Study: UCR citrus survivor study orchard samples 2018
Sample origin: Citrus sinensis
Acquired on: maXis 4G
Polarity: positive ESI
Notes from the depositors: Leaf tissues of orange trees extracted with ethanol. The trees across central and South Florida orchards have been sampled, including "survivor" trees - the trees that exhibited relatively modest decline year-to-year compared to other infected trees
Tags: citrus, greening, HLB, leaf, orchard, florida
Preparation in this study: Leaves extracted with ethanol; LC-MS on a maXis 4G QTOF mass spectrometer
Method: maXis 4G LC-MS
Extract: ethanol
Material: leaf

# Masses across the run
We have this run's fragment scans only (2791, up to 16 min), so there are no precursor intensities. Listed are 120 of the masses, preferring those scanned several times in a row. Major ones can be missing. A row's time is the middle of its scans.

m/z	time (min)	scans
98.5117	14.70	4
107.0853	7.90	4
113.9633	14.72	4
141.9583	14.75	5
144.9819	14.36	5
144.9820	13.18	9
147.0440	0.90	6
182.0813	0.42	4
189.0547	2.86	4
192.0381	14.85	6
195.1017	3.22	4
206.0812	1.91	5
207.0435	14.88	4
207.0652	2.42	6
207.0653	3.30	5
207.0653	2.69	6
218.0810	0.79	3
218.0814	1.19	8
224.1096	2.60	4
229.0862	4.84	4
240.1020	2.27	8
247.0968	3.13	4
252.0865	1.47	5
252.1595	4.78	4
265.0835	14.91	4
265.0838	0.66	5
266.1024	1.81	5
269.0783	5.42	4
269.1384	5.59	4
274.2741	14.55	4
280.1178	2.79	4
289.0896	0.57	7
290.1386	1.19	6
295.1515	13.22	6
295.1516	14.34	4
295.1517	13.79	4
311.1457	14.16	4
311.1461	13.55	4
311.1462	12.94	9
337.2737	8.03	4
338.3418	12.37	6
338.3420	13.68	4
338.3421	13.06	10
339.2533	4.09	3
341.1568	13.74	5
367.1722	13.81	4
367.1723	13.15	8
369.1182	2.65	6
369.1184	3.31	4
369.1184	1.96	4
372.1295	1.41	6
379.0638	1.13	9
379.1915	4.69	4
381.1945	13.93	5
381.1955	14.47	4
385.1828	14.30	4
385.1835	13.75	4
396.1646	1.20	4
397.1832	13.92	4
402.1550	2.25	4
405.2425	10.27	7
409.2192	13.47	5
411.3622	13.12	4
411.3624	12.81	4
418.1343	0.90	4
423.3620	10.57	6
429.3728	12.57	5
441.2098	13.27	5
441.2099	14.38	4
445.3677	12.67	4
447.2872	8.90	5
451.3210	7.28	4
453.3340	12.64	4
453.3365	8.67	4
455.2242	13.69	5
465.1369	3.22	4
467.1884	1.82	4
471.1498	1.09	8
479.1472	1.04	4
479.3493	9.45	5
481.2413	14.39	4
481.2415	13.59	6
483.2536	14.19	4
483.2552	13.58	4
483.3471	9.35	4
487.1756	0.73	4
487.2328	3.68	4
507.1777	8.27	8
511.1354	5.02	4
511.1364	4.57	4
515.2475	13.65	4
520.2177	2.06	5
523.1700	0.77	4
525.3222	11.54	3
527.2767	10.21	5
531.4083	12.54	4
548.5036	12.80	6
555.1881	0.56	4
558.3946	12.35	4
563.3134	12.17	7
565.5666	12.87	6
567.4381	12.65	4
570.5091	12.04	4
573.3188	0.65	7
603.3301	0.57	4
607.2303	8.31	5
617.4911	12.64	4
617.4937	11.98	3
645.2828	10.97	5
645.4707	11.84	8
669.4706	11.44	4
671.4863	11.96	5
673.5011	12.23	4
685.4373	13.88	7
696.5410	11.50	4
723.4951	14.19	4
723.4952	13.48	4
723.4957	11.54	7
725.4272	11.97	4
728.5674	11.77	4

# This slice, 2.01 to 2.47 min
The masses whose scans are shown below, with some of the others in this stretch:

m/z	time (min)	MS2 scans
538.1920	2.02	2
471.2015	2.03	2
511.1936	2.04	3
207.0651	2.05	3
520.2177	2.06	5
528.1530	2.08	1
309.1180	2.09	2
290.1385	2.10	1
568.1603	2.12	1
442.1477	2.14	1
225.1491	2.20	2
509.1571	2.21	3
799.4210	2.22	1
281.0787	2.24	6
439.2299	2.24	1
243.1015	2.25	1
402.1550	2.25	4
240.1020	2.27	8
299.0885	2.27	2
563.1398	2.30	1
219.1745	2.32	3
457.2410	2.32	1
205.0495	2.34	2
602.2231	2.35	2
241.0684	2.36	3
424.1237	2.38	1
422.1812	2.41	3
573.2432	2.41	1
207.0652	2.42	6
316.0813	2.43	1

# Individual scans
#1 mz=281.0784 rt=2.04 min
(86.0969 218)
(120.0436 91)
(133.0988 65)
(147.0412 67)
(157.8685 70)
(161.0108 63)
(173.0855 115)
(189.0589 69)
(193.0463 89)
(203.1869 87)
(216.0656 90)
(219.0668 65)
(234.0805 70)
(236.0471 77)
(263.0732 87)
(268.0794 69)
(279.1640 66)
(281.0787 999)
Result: No formula scored well. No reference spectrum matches.

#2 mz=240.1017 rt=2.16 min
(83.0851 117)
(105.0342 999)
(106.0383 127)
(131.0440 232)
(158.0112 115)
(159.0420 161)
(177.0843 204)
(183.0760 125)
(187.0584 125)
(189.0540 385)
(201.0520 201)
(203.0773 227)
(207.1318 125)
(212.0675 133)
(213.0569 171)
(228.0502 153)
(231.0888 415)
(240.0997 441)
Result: Best ion formula, uncertain: C15H14NO2+. This scan alone may not settle the call. Some main peaks are unassigned, so the spectrum may be mixed.

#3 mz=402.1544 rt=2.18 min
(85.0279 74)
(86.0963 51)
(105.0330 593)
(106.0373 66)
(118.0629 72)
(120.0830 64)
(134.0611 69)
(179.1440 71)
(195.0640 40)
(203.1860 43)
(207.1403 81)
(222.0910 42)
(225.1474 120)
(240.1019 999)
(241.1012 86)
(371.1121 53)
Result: Precursor loses C6H10O5 to 240.1019. Small ions: 86.0963 C5H12N+, 85.0279 C4H5O2+. No formula scored well. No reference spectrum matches.

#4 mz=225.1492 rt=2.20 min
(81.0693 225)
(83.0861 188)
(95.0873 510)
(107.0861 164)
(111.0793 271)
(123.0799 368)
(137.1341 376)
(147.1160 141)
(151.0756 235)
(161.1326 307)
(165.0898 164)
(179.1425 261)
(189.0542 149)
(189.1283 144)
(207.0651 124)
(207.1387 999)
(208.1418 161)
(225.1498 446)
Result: Composition C13H21O3+; not identified further. This scan alone may not settle the call.

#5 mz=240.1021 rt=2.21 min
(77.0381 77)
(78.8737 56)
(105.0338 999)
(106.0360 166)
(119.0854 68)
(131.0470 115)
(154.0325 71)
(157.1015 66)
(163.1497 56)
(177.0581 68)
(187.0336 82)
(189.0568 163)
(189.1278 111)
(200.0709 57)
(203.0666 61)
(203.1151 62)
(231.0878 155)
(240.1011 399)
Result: Best ion formula, uncertain: C15H14NO2+. Confidence 0.60.
Assigned peaks:
m/z 77.0381 C6H5+
m/z 105.0338 C7H5O+
m/z 119.0854 C9H11+
m/z 157.1015 C12H13+
m/z 200.0709 C12H10NO2+
m/z 240.1011 C15H14NO2+ (precursor)

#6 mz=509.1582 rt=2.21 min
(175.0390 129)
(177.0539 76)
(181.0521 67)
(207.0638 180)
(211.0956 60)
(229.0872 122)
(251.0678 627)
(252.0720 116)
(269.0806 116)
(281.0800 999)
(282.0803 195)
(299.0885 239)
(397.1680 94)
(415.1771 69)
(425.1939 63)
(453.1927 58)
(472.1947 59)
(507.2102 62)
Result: No formula scored well. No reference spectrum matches.

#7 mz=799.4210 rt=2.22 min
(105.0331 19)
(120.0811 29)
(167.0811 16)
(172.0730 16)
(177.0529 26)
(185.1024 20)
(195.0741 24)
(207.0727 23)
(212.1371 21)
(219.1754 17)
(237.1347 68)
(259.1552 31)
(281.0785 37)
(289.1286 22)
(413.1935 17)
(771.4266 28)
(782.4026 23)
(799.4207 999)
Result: Precursor loses CO to 771.4266. Small ions: 167.0811 C8H11N2O2+, 120.0811 C8H10N+. Often a marker: 120.0811 (phenylalanine immonium); isomers are possible. No formula scored well. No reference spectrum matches.

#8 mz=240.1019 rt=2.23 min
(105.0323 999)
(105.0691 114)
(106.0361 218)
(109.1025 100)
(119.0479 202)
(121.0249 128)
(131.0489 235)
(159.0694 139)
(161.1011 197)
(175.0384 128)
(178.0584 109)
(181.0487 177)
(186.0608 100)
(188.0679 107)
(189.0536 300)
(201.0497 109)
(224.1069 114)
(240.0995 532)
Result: Small ions: 105.0691 C8H9+. No formula scored well. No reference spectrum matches.

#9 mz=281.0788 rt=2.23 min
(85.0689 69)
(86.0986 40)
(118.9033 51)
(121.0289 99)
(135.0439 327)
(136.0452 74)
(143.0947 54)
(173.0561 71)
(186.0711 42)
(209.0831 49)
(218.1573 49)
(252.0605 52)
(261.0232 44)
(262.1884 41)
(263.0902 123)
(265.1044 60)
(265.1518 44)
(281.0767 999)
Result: Best ion formula, uncertain: C15H14NaO4+.

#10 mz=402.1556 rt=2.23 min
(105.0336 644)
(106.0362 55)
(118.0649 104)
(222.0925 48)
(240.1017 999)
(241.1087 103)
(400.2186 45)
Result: Precursor loses C6H10O5 to 240.1017. Small ions: 118.0649 C8H8N+. No formula scored well. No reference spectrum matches.

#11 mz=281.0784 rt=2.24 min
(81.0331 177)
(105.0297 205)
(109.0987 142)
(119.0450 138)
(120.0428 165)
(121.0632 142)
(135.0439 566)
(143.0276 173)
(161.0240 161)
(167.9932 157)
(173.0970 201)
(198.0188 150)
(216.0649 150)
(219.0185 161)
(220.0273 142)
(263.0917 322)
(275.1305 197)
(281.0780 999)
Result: Best ion formula, uncertain: C15H14NaO4+. This scan alone may not settle the call.

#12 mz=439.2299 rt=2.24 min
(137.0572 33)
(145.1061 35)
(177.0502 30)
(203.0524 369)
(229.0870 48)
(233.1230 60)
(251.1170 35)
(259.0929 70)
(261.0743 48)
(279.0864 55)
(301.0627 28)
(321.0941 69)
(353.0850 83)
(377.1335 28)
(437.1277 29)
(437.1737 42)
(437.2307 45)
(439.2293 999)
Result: Best ion formula, uncertain: C21H36NaO8+.

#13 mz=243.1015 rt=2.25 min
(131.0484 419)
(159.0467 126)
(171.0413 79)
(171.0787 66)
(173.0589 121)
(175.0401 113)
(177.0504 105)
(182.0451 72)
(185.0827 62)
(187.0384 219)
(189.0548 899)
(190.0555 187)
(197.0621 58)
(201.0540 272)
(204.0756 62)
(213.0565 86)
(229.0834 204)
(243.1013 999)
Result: Composition C15H15O3+; not identified further. This scan alone may not settle the call. Confidence 0.98.
Ranked candidates:
Auraptenol, C=C(C)C(O)Cc1c(OC)ccc2ccc(=O)oc12 as [M+H-H2O]+ (18%)
Meranzin, COc1ccc2ccc(=O)oc2c1CC(O)C(C)(C)O as [M+H-2H2O]+ (5%)
none of these (77%)
Assigned peaks:
m/z 131.0484 C9H7O+
m/z 173.0589 C11H9O2+
m/z 187.0384 C11H7O3+
m/z 189.0548 C11H9O3+
m/z 201.0540 C12H9O3+
m/z 243.1013 C15H15O3+ (precursor)

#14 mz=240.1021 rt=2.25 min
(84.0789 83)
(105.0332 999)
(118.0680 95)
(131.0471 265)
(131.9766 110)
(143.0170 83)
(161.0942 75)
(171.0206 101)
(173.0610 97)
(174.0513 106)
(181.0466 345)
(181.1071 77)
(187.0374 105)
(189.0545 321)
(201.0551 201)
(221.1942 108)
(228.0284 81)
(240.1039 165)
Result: Best ion formula, uncertain: C15H14NO2+. Some main peaks are unassigned, so the spectrum may be mixed.

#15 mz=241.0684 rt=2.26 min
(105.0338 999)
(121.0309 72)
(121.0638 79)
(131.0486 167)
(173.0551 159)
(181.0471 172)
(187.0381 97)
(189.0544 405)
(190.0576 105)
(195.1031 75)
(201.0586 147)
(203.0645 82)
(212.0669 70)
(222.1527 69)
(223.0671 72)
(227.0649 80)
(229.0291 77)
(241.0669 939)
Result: Tentatively triacetin, CC(=O)OCC(COC(C)=O)OC(C)=O (C9H14O6, [M+Na]+). This scan alone may not settle the call. Confidence 0.54.
Ranked candidates for C9H14O6 [M+Na]+:
triacetin, CC(=O)OCC(COC(C)=O)OC(C)=O (54%)
dimethyl 3-acetyloxypentanedioate, COC(=O)CC(CC(=O)OC)OC(C)=O (3%)
none of these (43%)
Assigned peaks:
m/z 105.0338 C7H5O+
m/z 121.0638 C8H9O+
m/z 131.0486 C9H7O+
m/z 181.0471 C7H10NaO4+
m/z 241.0669 C9H14NaO6+ (precursor)

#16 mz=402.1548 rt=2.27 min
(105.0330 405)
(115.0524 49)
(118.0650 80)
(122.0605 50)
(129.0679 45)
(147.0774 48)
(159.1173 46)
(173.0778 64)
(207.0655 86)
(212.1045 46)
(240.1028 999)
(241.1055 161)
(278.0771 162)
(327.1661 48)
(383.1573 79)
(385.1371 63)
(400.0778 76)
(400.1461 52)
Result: Best ion formula, uncertain: C21H24NO7+.

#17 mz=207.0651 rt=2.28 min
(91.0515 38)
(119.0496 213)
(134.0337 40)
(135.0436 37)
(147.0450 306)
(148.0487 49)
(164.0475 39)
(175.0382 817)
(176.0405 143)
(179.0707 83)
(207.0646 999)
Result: Composition C11H11O4+; not identified further. This scan alone may not settle the call. Confidence 0.98.
Assigned peaks:
m/z 119.0496 C8H7O+
m/z 135.0436 C8H7O2+
m/z 175.0382 C10H7O3+
m/z 179.0707 C10H11O3+
m/z 207.0646 C11H11O4+ (precursor)

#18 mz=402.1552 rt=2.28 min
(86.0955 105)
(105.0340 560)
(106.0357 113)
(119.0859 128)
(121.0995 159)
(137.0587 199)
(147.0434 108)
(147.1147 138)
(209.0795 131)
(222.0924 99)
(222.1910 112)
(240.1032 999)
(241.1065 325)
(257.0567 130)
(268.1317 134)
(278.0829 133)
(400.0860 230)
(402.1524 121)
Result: Best ion formula, uncertain: C21H24NO7+.

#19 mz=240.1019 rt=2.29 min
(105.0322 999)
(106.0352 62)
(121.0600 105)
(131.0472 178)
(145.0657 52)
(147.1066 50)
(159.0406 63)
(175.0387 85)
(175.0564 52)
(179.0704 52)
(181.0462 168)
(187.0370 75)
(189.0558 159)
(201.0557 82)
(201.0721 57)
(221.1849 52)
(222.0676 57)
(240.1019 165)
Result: Best ion formula, uncertain: C15H14NO2+. This scan alone may not settle the call.

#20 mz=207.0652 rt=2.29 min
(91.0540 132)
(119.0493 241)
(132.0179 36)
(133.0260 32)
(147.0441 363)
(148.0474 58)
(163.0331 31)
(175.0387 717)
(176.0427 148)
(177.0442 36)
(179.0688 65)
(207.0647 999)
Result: Composition C11H11O4+; not identified further. This scan alone may not settle the call. Confidence 0.98.
Assigned peaks:
m/z 91.0540 C7H7+
m/z 119.0493 C8H7O+
m/z 147.0441 C9H7O2+
m/z 175.0387 C10H7O3+
m/z 207.0647 C11H11O4+ (precursor)

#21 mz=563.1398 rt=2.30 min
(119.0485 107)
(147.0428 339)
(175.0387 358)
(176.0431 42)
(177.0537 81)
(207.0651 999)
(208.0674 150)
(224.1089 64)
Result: Best ion formula, uncertain: C26H27O14+. This scan alone may not settle the call. Confidence 0.80.
Ranked candidates for C26H26O14 [M+H]+:
COc1cc(C=CC(=O)OC(C(=O)O)C(O)C(OC(=O)C=Cc2ccc(O)c(OC)c2)C(O)C(=O)O)ccc1O (19%)
COc1cc(C=CC(=O)OC(C(=O)O)C(O)C(O)C(OC(=O)C=Cc2ccc(O)c(OC)c2)C(=O)O)ccc1O (in silico) (6%)
none of these (75%)
Assigned peaks:
m/z 119.0485 C8H7O+
m/z 175.0387 C10H7O3+
m/z 177.0537 C10H9O3+
m/z 207.0651 C11H11O4+

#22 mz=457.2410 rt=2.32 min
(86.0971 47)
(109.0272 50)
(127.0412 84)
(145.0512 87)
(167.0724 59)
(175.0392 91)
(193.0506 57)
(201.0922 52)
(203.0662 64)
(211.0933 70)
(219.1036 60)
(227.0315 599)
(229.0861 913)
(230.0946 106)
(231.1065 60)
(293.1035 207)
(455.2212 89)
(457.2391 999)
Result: Best ion formula, uncertain: C21H38NaO9+. This ion alone may not settle the call. Confidence 0.73.
Assigned peaks:
m/z 175.0392 C10H7O3+
m/z 211.0933 C9H16NaO4+
m/z 229.0861 C14H13O3+
m/z 457.2391 C21H38NaO9+ (precursor)

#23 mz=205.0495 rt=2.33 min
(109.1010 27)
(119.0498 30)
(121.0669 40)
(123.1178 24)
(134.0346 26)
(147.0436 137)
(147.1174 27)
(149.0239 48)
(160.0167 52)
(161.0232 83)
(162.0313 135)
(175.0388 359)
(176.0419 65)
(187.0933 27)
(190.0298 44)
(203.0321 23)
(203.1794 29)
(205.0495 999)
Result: Composition C11H9O4+; not identified further. This scan alone may not settle the call. Confidence 0.91.
Assigned peaks:
m/z 119.0498 C8H7O+
m/z 147.0436 C9H7O2+
m/z 149.0239 C8H5O3+
m/z 161.0232 C9H5O3+
m/z 162.0313 C9H6O3+•
m/z 175.0388 C10H7O3+
m/z 205.0495 C11H9O4+ (precursor)

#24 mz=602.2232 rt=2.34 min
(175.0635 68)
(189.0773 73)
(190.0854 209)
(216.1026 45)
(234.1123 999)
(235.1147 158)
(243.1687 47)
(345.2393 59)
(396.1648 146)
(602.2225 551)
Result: Best ion formula, uncertain: C30H36NO12+. Confidence 0.65.
Assigned peaks:
m/z 190.0854 C11H12NO2+
m/z 234.1123 C13H16NO3+
m/z 396.1648 C19H26NO8+
m/z 602.2225 C30H36NO12+ (precursor)

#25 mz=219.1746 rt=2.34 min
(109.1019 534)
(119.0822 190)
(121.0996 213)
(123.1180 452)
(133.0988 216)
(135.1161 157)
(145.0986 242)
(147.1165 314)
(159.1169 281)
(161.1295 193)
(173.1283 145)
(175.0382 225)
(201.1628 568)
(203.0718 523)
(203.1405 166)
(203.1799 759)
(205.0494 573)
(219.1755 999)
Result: Precursor loses H2O to 201.1628. Small ions: 159.1169 C12H15+, 147.1165 C11H15+, 135.1161 C10H15+. No formula scored well. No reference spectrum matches.

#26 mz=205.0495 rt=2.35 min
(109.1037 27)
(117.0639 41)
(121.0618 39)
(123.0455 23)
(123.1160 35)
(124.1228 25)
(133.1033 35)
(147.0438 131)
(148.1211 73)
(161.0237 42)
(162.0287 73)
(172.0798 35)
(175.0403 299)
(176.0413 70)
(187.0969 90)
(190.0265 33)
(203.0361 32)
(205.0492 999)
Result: Composition C11H9O4+; not identified further.

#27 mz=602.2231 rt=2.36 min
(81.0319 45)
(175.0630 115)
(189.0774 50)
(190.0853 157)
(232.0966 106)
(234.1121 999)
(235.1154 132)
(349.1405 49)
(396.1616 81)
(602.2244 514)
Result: Best ion formula, uncertain: C30H36NO12+. Confidence 0.65.
Assigned peaks:
m/z 175.0630 C10H9NO2+•
m/z 190.0853 C11H12NO2+
m/z 232.0966 C13H14NO3+
m/z 234.1121 C13H16NO3+
m/z 602.2244 C30H36NO12+ (precursor)

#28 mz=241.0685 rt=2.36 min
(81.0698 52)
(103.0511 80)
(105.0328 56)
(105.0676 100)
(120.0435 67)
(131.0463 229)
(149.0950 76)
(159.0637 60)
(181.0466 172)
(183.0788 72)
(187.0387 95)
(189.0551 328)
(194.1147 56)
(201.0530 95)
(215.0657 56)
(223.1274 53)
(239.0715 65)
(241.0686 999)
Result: Best ion formula, uncertain: C9H14NaO6+.

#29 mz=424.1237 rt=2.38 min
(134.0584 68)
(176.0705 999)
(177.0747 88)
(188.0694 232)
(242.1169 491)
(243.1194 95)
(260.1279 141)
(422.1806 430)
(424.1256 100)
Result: Likely formula C19H21NO10 ([M+H]+, ion C19H22NO10+). This scan alone may not settle the call. Confidence 0.81.
Ranked candidates for C19H21NO10 [M+H]+:
Cn1c(=O)cc(OC2OC(COC(=O)CC(=O)O)C(O)C(O)C2O)c2ccccc21 (in silico) (13%)
none of these (87%)
Assigned peaks:
m/z 176.0705 C10H10NO2+
m/z 188.0694 C11H10NO2+
m/z 242.1169 C15H16NO2+
m/z 260.1279 C15H18NO3+
m/z 424.1256 C19H22NO10+ (precursor)

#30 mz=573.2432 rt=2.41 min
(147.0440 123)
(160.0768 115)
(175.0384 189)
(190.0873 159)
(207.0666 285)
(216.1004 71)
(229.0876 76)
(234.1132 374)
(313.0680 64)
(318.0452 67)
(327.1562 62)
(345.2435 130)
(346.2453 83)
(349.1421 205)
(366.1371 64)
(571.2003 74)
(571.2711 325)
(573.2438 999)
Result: Best ion formula, uncertain: C29H37N2O10+. This scan alone may not settle the call.

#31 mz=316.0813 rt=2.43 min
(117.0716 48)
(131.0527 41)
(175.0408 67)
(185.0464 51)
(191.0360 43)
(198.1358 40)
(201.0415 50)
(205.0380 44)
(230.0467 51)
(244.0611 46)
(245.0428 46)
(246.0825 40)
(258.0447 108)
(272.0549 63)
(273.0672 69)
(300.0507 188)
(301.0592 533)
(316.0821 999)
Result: Likely formula C16H13NO6 ([M+H]+, ion C16H14NO6+).

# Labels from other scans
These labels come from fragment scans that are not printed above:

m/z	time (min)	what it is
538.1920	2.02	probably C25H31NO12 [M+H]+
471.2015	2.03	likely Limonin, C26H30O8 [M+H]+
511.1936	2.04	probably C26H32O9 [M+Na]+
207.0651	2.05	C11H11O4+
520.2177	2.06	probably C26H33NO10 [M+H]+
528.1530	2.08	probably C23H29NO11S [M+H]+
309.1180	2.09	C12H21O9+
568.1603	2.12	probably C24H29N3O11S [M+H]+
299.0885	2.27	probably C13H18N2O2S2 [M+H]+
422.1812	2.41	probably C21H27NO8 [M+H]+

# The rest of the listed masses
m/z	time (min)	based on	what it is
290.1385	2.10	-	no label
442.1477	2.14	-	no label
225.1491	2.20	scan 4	probably C13H21O3+
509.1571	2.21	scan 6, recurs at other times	no label (perhaps background, or a peak's tail)
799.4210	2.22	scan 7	no label
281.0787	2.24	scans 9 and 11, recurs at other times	tentatively C15H14NaO4+ (perhaps background, or a peak's tail)
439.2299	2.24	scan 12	tentatively C21H36NaO8+
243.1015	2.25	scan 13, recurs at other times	probably C15H15O3+ (perhaps background, or a peak's tail)
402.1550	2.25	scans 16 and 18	tentatively C21H24NO7+
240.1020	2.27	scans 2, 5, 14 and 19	tentatively C15H14NO2+ (the spectrum may be mixed)
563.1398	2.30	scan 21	tentatively C26H27O14+
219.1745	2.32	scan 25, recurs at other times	no label (perhaps background, or a peak's tail)
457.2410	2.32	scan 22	tentatively C21H38NaO9+
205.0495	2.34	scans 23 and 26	probably C11H9O4+
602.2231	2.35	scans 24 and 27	tentatively C30H36NO12+
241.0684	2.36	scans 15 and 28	tentatively triacetin, C9H14O6 [M+Na]+
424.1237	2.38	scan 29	probably C19H21NO10 [M+H]+
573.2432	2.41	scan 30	tentatively C29H37N2O10+
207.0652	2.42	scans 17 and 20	probably C11H11O4+
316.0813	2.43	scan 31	probably C16H13NO6 [M+H]+